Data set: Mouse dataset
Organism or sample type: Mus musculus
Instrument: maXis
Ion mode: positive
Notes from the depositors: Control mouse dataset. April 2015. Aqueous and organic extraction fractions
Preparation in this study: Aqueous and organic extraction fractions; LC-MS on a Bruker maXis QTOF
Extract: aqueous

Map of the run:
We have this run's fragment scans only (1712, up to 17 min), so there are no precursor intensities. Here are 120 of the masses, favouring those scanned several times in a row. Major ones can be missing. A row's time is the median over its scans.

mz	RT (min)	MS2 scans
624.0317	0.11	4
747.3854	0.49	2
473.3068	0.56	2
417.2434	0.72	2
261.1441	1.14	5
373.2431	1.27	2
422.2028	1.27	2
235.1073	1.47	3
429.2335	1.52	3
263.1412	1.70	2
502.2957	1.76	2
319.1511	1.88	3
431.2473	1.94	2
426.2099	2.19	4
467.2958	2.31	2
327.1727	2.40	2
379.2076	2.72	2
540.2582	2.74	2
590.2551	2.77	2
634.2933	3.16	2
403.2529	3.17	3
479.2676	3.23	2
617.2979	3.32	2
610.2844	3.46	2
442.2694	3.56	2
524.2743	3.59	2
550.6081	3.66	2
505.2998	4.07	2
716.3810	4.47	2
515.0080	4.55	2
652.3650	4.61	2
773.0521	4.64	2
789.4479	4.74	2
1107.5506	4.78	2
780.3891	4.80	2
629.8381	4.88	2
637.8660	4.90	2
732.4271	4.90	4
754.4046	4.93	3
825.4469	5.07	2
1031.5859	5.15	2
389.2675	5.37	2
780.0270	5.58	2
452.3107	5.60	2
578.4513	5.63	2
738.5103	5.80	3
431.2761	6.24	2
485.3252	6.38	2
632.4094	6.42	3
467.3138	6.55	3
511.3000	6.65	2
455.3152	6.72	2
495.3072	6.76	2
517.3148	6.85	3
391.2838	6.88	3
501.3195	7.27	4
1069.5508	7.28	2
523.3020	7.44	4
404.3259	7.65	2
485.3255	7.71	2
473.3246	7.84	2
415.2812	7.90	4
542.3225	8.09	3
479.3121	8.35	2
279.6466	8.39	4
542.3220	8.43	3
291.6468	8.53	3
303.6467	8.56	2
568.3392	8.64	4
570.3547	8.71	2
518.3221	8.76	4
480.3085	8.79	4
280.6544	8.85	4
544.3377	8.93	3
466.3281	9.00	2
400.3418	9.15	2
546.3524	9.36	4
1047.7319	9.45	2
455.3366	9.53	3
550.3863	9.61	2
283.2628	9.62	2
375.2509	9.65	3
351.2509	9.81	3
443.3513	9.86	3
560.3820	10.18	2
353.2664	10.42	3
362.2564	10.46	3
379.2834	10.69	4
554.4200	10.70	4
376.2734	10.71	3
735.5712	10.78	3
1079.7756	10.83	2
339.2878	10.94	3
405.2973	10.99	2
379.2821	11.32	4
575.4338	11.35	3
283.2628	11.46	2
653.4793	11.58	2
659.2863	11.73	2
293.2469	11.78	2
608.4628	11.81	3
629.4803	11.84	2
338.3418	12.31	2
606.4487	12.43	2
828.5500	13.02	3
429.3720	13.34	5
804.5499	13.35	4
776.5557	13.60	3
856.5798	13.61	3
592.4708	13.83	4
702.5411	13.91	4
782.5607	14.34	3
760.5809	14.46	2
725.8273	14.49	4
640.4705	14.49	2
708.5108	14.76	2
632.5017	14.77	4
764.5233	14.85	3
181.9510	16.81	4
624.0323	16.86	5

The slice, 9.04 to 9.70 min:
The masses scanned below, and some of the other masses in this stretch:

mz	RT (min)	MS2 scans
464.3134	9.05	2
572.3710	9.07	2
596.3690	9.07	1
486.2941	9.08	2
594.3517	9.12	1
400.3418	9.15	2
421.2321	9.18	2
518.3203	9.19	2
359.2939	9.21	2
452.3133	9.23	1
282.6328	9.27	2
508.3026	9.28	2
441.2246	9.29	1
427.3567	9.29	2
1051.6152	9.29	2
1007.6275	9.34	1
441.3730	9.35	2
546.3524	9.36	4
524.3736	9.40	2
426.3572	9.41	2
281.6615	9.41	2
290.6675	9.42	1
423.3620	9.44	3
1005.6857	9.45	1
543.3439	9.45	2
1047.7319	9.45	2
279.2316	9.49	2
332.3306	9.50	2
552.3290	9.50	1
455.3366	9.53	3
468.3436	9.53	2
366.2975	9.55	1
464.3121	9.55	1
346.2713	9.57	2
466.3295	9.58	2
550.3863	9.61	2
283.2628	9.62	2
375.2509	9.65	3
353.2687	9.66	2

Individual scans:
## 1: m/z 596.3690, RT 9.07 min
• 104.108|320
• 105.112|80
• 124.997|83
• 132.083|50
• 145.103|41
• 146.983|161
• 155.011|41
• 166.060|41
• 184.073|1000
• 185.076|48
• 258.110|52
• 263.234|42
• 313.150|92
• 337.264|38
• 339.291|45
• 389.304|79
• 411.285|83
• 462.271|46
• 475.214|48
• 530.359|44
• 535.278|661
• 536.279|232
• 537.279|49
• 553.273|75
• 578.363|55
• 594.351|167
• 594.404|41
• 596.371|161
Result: Ion C32H55NO7P+, likely [M+H]+ of C32H54NO7P; structure open. (p = 0.77). Likely class: Glycerophospholipids.
Peak assignments:
596.371 C32H55NO7P+ (precursor)
578.363 C32H53NO6P+ loss of H2O
530.359 C28H53NO6P+ loss of C4H2O
411.285 C20H44O6P+
389.304 C25H41O3+
258.110 C8H21NO6P+
184.073 C5H15NO4P+
146.983 C4H4O4P+
104.108 C5H14NO+

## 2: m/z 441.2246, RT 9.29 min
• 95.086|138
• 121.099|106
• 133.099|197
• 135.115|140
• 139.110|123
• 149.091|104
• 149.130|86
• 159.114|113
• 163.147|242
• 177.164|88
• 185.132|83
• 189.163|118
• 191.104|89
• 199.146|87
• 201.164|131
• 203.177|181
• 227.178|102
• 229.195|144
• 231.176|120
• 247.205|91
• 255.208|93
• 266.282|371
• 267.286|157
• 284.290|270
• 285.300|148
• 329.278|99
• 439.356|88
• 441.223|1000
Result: Fragments with one fitting formula: 149.091 C5H13N2O3+, 95.086 C7H11+.

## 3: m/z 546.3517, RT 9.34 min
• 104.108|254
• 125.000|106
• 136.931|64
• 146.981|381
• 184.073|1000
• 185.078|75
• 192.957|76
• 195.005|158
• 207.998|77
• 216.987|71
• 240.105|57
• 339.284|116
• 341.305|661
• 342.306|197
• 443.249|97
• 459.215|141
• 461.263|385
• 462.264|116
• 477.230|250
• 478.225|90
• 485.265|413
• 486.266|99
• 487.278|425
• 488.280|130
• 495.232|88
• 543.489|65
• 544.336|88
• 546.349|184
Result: Composition C26H54NNaO7P+; not identified further. (p = 1.00). Likely class: Glycerophospholipids.
Peak assignments:
546.349 C26H54NNaO7P+ (precursor)
487.278 C23H45NaO7P+ loss of C3H9N
461.263 C21H43NaO7P+ loss of C5H11N
341.305 C21H41O3+
207.998 C3H8NNaO6P+
146.981 C2H5NaO4P+
104.108 C5H14NO+

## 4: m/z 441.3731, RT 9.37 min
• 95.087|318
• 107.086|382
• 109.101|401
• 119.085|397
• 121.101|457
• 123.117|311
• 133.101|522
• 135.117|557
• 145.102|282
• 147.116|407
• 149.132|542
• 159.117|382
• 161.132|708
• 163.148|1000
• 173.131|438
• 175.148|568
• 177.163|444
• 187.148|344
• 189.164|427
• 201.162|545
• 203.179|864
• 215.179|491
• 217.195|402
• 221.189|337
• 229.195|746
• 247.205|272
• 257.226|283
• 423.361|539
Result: Putatively Soyaspongenol C (C30H48O2, [M+H]+): CC1(C)C=CC2(C)CCC3(C)C(=CCC4C5(C)CCC(O)C(C)(CO)C5CCC43C)C2C1.
Peak assignments:
423.361 C30H47O+ loss of H2O
257.226 C19H29+
247.205 C17H27O+
229.195 C17H25+
221.189 C15H25O+
217.195 C16H25+
215.179 C16H23+
203.179 C15H23+
201.162 C15H21+
189.164 C14H21+
187.148 C14H19+
177.163 C13H21+
175.148 C13H19+
173.131 C13H17+
163.148 C12H19+
161.132 C12H17+
159.117 C12H15+
149.132 C11H17+
147.116 C11H15+
145.102 C11H13+
135.117 C10H15+
133.101 C10H13+
123.117 C9H15+
121.101 C9H13+
119.085 C9H11+
109.101 C8H13+
107.086 C8H11+
95.087 C7H11+

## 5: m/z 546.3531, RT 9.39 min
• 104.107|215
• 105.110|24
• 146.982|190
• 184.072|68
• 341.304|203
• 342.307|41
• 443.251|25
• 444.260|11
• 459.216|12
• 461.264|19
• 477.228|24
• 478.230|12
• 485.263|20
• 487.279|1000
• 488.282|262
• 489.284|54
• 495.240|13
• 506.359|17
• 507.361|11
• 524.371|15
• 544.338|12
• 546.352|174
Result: Tentative: LPC 18:0 (C26H54NO7P, [M+Na]+).
Peak assignments:
546.352 C26H54NNaO7P+ (precursor)
487.279 C23H45NaO7P+ loss of C3H9N
443.251 C21H41NaO6P+
341.304 C21H41O3+
146.982 C2H5NaO4P+
104.107 C5H14NO+

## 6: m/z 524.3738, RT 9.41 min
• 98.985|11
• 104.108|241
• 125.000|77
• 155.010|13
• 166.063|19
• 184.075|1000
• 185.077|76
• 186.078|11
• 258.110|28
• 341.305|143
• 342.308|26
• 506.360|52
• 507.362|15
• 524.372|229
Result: Elutes with scan 5, and together they fit one molecule, C26H54NO7P, as [M+Na]+ there and [M+H]+ here. The ion is then C26H55NO7P+.
Peak assignments:
524.372 C26H55NO7P+ (precursor)
506.360 C26H53NO6P+ loss of H2O
341.305 C21H41O3+
184.075 C12H10NO+
125.000 C2H6O4P+
104.108 C5H14NO+

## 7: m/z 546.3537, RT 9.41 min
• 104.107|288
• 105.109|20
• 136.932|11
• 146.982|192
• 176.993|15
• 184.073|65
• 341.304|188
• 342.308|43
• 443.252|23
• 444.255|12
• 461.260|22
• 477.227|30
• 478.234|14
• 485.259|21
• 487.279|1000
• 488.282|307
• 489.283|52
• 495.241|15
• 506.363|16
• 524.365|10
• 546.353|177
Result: LPC 18:0, C26H54NO7P, [M+Na]+ (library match). Class: lysophosphatidylcholine.
Peak assignments:
546.353 C26H54NNaO7P+ (precursor)
487.279 C23H45NaO7P+ loss of C3H9N
443.252 C21H41NaO6P+
341.304 C21H41O3+
176.993 C3H7NaO5P+
146.982 C2H5NaO4P+
104.107 C5H14NO+

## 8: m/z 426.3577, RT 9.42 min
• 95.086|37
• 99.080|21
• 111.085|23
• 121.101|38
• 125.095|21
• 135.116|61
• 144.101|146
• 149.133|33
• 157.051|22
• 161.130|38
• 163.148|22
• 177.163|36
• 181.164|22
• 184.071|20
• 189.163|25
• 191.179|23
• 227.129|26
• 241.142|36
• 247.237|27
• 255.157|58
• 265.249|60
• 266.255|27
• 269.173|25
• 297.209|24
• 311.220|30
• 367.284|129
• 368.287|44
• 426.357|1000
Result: Composition C25H48NO4+; not identified further. (p = 1.00). Likely class: Fatty Acyls.
Peak assignments:
426.357 C25H48NO4+ (precursor)
367.284 C22H39O4+ loss of C3H9N
311.220 C18H31O4+
269.173 C15H25O4+
241.142 C13H21O4+
227.129 C12H19O4+
191.179 C14H23+
189.163 C14H21+
177.163 C13H21+
163.148 C12H19+
149.133 C11H17+
144.101 C7H14NO2+
135.116 C10H15+
125.095 C8H13O+
121.101 C9H13+
99.080 C6H11O+
95.086 C7H11+

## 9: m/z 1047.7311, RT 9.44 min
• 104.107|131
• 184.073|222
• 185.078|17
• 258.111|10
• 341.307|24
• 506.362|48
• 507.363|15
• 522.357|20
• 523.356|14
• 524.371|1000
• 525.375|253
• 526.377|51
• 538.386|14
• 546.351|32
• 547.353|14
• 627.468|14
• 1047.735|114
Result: Composition C52H109N2O14P2+; not identified further. Some main peaks are unassigned, so the spectrum may be mixed.

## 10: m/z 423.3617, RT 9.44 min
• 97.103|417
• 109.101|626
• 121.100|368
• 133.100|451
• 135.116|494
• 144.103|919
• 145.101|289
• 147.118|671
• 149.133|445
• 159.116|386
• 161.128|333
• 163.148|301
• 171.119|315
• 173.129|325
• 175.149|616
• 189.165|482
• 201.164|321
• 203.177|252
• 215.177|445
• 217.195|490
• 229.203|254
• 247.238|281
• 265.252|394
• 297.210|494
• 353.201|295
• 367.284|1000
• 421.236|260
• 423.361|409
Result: Ion formula probably C30H47O+.

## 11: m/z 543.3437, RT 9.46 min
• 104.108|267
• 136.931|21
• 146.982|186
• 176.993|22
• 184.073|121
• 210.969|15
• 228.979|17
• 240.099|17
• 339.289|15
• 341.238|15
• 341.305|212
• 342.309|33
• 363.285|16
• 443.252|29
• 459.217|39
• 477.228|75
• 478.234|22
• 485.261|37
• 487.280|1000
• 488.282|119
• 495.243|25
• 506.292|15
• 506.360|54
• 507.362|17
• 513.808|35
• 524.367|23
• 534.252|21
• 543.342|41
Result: Tentatively the lipid LPS 18:0 (C24H48NO9P, [M+NH4]+). This ion alone may not settle the call. (p = 0.53).
Peak assignments:
487.280 C20H44N2O9P+ loss of C4H8
341.305 C21H41O3+
184.073 C5H15NO4P+
104.108 C5H14NO+

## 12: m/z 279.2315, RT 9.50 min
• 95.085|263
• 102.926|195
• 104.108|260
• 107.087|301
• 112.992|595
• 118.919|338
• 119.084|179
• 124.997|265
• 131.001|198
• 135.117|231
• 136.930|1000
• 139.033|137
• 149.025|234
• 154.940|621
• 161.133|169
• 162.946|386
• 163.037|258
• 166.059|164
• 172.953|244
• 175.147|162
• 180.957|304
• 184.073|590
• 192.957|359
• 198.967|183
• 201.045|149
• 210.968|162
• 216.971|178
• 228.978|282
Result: Fragments with one fitting formula: 161.133 C12H17+, 135.117 C10H15+, 95.085 C7H11+.

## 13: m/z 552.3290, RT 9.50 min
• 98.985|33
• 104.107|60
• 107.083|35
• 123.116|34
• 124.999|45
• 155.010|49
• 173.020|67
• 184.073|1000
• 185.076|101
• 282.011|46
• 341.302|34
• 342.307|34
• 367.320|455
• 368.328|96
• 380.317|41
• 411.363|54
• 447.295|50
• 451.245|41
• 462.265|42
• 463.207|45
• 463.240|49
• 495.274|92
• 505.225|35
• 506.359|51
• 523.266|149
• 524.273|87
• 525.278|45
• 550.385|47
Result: Tentatively the lipid LPS 20:1 (C26H50NO9P, [M+H]+). (p = 0.60).
Peak assignments:
451.245 C21H40O8P+
380.317 C23H42NO3+
367.320 C23H43O3+
184.073 C5H15NO4P+
173.020 C3H10O6P+
155.010 C3H8O5P+
124.999 C2H6O4P+
104.107 C5H14NO+

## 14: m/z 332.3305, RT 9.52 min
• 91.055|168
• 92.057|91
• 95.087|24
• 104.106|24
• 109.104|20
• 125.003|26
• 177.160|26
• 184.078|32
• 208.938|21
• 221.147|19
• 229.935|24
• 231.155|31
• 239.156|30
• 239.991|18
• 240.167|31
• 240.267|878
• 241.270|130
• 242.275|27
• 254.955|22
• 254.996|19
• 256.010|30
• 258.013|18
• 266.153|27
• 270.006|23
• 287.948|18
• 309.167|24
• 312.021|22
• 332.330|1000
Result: Tentatively Benzyl-dimethyl-tetradecylammonium, CCCCCCCCCCCCCC[N+](C)(C)Cc1ccccc1 or a related isomer (C23H42N, [M]+). This scan alone may not settle the call. (p = 0.54).
Peak assignments:
332.330 C23H42N+ (precursor)
240.267 C16H34N+ loss of C7H8
91.055 C7H7+

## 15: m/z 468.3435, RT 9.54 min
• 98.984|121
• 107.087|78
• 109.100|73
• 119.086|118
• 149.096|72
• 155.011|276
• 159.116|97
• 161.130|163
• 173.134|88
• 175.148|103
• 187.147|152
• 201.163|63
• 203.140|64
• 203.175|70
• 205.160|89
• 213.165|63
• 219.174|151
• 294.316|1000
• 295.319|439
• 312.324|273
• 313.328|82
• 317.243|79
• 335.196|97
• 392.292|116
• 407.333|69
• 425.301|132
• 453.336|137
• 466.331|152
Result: Ion formula probably C23H51NO6P+. (p = 0.54).
Peak assignments:
425.301 C21H46O6P+ loss of C2H5N
392.292 C20H43NO4P+ loss of C3H8O2
312.324 C20H42NO+
294.316 C20H40N+
219.174 C15H23O+
213.165 C16H21+
205.160 C14H21O+
201.163 C15H21+
187.147 C14H19+
175.148 C13H19+
159.116 C12H15+
155.011 C3H8O5P+
149.096 C10H13O+
119.086 C9H11+
98.984 H4O4P+

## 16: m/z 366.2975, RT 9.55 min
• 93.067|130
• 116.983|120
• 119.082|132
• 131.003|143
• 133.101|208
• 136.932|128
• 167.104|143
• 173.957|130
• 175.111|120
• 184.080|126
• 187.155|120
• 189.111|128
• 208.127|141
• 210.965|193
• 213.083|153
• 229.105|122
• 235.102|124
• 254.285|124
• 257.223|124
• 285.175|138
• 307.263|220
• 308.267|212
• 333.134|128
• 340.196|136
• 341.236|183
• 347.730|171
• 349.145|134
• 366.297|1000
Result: Composition C20H41NNaO3+; not identified further. This ion alone may not settle the call.

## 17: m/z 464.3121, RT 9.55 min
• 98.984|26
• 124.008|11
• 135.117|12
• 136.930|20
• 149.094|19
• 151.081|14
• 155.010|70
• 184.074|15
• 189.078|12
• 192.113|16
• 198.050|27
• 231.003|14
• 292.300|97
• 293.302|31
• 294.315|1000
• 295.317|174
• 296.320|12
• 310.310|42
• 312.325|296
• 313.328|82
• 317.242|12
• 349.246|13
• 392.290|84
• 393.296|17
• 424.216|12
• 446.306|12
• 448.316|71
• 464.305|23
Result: Probably LPE O-18:2, C23H46NO6P, as [M+H]+. (p = 0.71).
Peak assignments:
392.290 C20H43NO4P+ loss of C3H4O2
312.325 C20H42NO+
310.310 C20H40NO+
294.315 C20H40N+
292.300 C20H38N+
155.010 C3H8O5P+

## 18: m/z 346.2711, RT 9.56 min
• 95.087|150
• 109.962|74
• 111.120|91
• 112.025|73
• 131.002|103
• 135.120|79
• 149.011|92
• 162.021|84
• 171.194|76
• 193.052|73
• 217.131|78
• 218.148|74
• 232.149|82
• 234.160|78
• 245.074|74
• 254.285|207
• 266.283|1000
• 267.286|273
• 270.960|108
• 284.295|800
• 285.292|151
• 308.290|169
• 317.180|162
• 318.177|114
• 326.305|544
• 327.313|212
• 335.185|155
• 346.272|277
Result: Tentatively the lipid NAE 18:2 (C20H37NO2, [M+Na]+). Some main peaks are unassigned, so the spectrum may be mixed.

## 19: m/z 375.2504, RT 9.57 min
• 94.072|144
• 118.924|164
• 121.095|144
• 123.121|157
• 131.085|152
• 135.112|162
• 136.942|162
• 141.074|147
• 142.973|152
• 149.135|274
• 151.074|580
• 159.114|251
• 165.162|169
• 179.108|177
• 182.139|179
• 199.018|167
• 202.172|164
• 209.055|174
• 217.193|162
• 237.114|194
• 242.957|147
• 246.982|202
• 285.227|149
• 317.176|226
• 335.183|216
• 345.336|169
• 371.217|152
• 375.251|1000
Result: Composition C21H36NaO4+; not identified further. This ion alone may not settle the call. Some main peaks are unassigned, so the spectrum may be mixed.

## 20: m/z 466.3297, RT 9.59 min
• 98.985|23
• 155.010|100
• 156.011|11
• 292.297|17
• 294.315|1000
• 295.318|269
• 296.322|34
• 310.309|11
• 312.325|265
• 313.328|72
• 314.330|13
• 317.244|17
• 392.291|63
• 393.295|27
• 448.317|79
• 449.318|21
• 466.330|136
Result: Ion C23H49NO6P+, likely [M+H]+ of C23H48NO6P; structure open. (p = 0.98). Likely class: Glycerophospholipids.
Peak assignments:
466.330 C23H49NO6P+ (precursor)
448.317 C23H47NO5P+ loss of H2O
392.291 C20H43NO4P+ loss of C3H6O2
312.325 C20H42NO+
294.315 C20H40N+
155.010 C3H8O5P+
Chance of each structure for C23H48NO6P [M+H]+:
CCCCCCCCC=CCCCCCCCCNCCOP(=O)(O)OCC(O)CO (in silico): 9%
none of these: 91%

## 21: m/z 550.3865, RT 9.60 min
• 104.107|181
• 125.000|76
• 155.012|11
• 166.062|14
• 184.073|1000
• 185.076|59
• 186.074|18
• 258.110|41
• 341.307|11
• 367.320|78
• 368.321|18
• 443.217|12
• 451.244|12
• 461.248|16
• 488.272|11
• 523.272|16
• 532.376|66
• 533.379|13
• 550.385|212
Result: Fragments are those of a lysophosphatidylcholine. Mass fits LPC 20:1, C28H56NO7P, as [M+H]+.
Peak assignments:
550.385 C28H57NO7P+ (precursor)
532.376 C28H55NO6P+ loss of H2O
367.320 C23H43O3+
258.110 C8H21NO6P+
184.073 C5H15NO4P+
125.000 C2H6O4P+
104.107 C5H14NO+

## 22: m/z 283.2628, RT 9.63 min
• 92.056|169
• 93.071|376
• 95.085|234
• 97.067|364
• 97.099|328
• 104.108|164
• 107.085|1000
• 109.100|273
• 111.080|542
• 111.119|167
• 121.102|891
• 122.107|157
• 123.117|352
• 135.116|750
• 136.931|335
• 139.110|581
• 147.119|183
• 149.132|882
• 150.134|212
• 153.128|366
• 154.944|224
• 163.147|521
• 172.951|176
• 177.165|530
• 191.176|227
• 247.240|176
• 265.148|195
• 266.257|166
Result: Ion formula probably C18H35O2+. This scan alone may not settle the call. Some main peaks are unassigned, so the spectrum may be mixed.

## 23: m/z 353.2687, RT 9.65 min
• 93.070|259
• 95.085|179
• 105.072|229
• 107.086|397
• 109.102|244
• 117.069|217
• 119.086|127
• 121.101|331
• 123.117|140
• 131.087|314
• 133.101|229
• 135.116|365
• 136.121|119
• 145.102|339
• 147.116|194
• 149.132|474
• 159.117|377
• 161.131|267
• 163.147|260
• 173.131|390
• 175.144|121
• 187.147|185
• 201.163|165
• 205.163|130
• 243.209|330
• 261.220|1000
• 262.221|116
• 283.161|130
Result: Ion C21H37O4+, likely [M+H]+ of C21H36O4; structure open. (p = 0.92).
Peak assignments:
261.220 C18H29O+ loss of C3H8O3
243.209 C18H27+
187.147 C14H19+
163.147 C12H19+
161.131 C12H17+
159.117 C12H15+
149.132 C11H17+
147.116 C11H15+
145.102 C11H13+
135.116 C10H15+
133.101 C10H13+
123.117 C9H15+
121.101 C9H13+
119.086 C9H11+
117.069 C9H9+
109.102 C8H13+
107.086 C8H11+
95.085 C7H11+
93.070 C7H9+

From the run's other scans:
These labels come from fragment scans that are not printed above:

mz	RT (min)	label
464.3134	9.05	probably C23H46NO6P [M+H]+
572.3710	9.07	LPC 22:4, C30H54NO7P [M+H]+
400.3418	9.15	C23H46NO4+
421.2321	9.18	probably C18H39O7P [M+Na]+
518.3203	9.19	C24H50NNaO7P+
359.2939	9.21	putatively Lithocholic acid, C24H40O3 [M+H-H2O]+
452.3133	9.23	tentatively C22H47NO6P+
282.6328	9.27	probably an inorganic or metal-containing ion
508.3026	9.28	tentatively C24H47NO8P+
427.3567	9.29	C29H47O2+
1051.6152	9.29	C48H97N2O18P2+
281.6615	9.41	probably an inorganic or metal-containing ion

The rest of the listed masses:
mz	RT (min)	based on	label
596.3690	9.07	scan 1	probably C32H54NO7P [M+H]+
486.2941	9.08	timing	probably [M+Na]+ of the molecule that gives 464.3134 (C23H46NO6P)
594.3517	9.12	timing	probably [M+Na]+ of the molecule that gives 572.3710 (LPC 22:4)
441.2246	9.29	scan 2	unknown
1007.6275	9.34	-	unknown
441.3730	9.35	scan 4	putatively Soyaspongenol C, C30H48O2 [M+H]+
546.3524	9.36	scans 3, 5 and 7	putatively LPC 18:0, C26H54NO7P [M+Na]+
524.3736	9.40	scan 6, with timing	probably [M+H]+ of the molecule that gives 546.3524 (putatively LPC 18:0)
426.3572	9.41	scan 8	C25H48NO4+
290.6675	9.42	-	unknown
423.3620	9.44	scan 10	tentatively C30H47O+
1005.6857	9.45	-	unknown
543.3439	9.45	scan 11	tentatively LPS 18:0, C24H48NO9P [M+NH4]+
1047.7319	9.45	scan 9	probably C52H109N2O14P2+ (the spectrum may be mixed)
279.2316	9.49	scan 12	unknown
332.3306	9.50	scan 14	tentatively Benzyl-dimethyl-tetradecylammonium or an isomer, C23H42N [M]+, usually a lab contaminant
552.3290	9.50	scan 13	tentatively LPS 20:1, C26H50NO9P [M+H]+
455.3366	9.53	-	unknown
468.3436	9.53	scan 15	tentatively C23H51NO6P+
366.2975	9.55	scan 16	probably C20H41NNaO3+
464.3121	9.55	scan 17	likely LPE O-18:2, C23H46NO6P [M+H]+
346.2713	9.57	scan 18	tentatively NAE 18:2, C20H37NO2 [M+Na]+ (the spectrum may be mixed)
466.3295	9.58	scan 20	probably C23H48NO6P [M+H]+
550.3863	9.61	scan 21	LPC 20:1, C28H56NO7P [M+H]+
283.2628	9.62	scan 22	tentatively C18H35O2+ (the spectrum may be mixed)
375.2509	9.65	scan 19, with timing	probably [M+Na]+ of the molecule that gives 353.2687 (C21H36O4)
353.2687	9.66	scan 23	probably C21H36O4 [M+H]+

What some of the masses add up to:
- At 9.05 min, 2 masses probably come from one molecule, C23H46NO6P: 464.3134 [M+H]+ and 486.2941 [M+Na]+.
- At 9.07 min, 2 masses probably come from one molecule, LPC 22:4 (C30H54NO7P): 572.3710 [M+H]+ and 594.3517 [M+Na]+.
- At 9.36 min, 2 masses probably come from one molecule, putatively LPC 18:0 (C26H54NO7P): 546.3524 [M+Na]+ and 524.3736 [M+H]+.
- At 9.66 min, 2 masses probably come from one molecule, C21H36O4: 353.2687 [M+H]+ and 375.2509 [M+Na]+.